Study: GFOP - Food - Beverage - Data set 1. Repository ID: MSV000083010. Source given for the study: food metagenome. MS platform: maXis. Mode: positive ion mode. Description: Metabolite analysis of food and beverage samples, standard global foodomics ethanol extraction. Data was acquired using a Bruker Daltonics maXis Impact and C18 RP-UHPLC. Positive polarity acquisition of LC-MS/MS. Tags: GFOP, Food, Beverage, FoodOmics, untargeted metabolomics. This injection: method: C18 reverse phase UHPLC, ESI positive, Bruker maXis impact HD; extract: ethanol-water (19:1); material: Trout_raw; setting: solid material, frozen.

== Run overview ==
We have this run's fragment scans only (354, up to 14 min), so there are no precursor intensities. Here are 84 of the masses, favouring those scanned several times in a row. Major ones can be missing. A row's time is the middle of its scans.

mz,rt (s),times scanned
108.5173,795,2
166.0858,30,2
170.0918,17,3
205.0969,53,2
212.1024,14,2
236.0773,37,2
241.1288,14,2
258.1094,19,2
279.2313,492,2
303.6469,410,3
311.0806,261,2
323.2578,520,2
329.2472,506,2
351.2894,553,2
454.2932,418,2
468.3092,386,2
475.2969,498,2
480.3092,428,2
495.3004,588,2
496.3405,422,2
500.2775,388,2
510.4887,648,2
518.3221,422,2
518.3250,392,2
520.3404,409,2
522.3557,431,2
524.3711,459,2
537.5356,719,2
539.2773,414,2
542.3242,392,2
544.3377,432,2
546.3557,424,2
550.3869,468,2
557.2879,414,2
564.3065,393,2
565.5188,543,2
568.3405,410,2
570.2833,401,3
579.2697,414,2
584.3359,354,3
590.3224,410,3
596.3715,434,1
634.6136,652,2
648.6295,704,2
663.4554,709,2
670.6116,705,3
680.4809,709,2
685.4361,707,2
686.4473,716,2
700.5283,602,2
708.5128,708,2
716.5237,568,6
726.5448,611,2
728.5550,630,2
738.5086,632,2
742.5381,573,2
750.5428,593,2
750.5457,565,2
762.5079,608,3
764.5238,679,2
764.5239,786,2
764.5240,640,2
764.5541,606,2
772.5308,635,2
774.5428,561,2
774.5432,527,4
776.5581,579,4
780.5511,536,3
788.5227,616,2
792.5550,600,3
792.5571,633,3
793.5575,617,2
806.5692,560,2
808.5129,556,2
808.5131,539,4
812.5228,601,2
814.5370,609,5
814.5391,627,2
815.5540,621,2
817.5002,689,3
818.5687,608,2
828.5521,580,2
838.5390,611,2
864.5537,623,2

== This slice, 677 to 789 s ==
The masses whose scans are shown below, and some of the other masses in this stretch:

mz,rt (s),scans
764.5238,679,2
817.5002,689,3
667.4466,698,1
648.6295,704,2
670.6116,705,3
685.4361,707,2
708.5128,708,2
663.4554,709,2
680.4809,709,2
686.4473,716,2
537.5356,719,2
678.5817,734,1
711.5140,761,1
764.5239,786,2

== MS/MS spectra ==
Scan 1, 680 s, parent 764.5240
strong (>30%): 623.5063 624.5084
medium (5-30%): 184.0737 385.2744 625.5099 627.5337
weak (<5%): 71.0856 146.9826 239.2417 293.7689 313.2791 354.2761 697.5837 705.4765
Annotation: Composition C43H75NO8P+; not identified further. Class: Glycerophospholipids.
Peak formulas, by exact mass:
- m/z 627.5337 C41H71O4+
- m/z 623.5063 C41H67O4+
- m/z 385.2744 C25H37O3+

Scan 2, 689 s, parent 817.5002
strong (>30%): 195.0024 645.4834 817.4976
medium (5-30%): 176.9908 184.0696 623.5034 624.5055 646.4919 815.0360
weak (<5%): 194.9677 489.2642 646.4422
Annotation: Ion formula probably C44H75NaO10P+.
Peak formulas, by exact mass:
- m/z 817.4976 C44H75NaO10P+ precursor
- m/z 195.0024 C3H9NaO6P+
- m/z 194.9677 C4H4O7P+
- m/z 176.9908 C3H7NaO5P+

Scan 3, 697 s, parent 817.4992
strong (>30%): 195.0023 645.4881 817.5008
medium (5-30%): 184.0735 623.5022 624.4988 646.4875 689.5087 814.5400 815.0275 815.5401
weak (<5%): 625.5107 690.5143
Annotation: Ion C44H75NaO10P+, likely [M+Na]+ of C44H75O10P; structure open. Class: Glycerophospholipids.
Peak formulas, by exact mass:
- m/z 817.5008 C44H75NaO10P+ precursor
- m/z 195.0023 C3H9NaO6P+

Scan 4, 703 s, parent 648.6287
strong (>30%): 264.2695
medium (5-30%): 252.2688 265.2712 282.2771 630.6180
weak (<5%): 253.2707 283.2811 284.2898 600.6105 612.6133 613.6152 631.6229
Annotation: Fragments are those of a ceramide. Mass fits Cer 18:1;O2/24:1, C42H81NO3, as [M+H]+.
Peak formulas, by exact mass:
- m/z 630.6180 C42H80NO2+
- m/z 282.2771 C18H36NO+
- m/z 264.2695 C18H34N+
- m/z 252.2688 C17H34N+

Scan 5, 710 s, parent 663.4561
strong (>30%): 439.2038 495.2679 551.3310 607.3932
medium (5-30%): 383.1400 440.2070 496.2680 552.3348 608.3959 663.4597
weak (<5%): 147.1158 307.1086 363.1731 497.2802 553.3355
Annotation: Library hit: Tris(2,4-di-tert-butylphenyl)phosphate; C42H63O4P; [M+H]+; CC(C)(C)c1ccc(OP(=O)(Oc2ccc(C(C)(C)C)cc2C(C)(C)C)Oc2ccc(C(C)(C)C)cc2C(C)(C)C)c(C(C)(C)C)c1.
Peak formulas, by exact mass:
- m/z 663.4597 C42H64O4P+ precursor
- m/z 607.3932 C38H56O4P+
- m/z 551.3310 C34H48O4P+
- m/z 495.2679 C30H40O4P+
- m/z 439.2038 C26H32O4P+
- m/z 383.1400 C22H24O4P+

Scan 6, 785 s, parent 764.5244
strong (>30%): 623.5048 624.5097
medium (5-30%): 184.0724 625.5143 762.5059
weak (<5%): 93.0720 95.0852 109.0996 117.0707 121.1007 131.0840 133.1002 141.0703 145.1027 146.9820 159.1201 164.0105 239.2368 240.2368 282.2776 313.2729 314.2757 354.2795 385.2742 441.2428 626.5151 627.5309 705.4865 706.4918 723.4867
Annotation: Composition C43H75NO8P+; not identified further. Class: Glycerophospholipids.
Peak formulas, by exact mass:
- m/z 623.5048 C41H67O4+
- m/z 354.2795 C24H36NO+
- m/z 239.2368 C16H31O+

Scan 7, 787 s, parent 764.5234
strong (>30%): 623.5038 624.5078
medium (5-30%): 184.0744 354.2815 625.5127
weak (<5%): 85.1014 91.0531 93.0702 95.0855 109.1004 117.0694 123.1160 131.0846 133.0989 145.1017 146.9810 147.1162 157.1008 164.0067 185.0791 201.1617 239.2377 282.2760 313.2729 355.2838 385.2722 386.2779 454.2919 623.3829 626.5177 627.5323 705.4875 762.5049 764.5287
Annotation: Composition C43H75NO8P+; not identified further.
Peak formulas, by exact mass:
- m/z 764.5287 C43H75NO8P+ precursor
- m/z 623.5038 C41H67O4+
- m/z 313.2729 C19H37O3+
- m/z 239.2377 C16H31O+

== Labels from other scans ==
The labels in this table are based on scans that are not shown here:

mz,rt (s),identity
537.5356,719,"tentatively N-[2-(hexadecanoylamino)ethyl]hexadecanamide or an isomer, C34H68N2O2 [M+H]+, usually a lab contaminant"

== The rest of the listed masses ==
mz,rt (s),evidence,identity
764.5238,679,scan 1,C43H75NO8P+
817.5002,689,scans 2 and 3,probably C44H75O10P [M+Na]+
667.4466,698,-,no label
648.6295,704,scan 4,"Cer 18:1;O2/24:1, C42H81NO3 [M+H]+"
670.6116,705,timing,probably [M+Na]+ of the molecule that gives 648.6295 (Cer 18:1;O2/24:1)
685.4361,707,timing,"probably [M+Na]+ of the molecule that gives 663.4554 (putatively Tris(2,4-di-tert-butylphenyl)phosphate), usually a lab contaminant"
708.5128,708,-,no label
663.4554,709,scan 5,"putatively Tris(2,4-di-tert-butylphenyl)phosphate, C42H63O4P [M+H]+, usually a lab contaminant"
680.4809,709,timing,"probably [M+NH4]+ of the molecule that gives 663.4554 (putatively Tris(2,4-di-tert-butylphenyl)phosphate), usually a lab contaminant"
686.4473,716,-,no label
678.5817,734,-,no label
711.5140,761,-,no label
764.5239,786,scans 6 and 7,C43H75NO8P+

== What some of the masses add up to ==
- At 704 s, 2 masses probably come from one molecule, Cer 18:1;O2/24:1 (C42H81NO3): 648.6295 [M+H]+ and 670.6116 [M+Na]+.
- At 709 s, 3 masses probably come from one molecule, putatively Tris(2,4-di-tert-butylphenyl)phosphate (C42H63O4P), usually a lab contaminant: 663.4554 [M+H]+, 685.4361 [M+Na]+ and 680.4809 [M+NH4]+.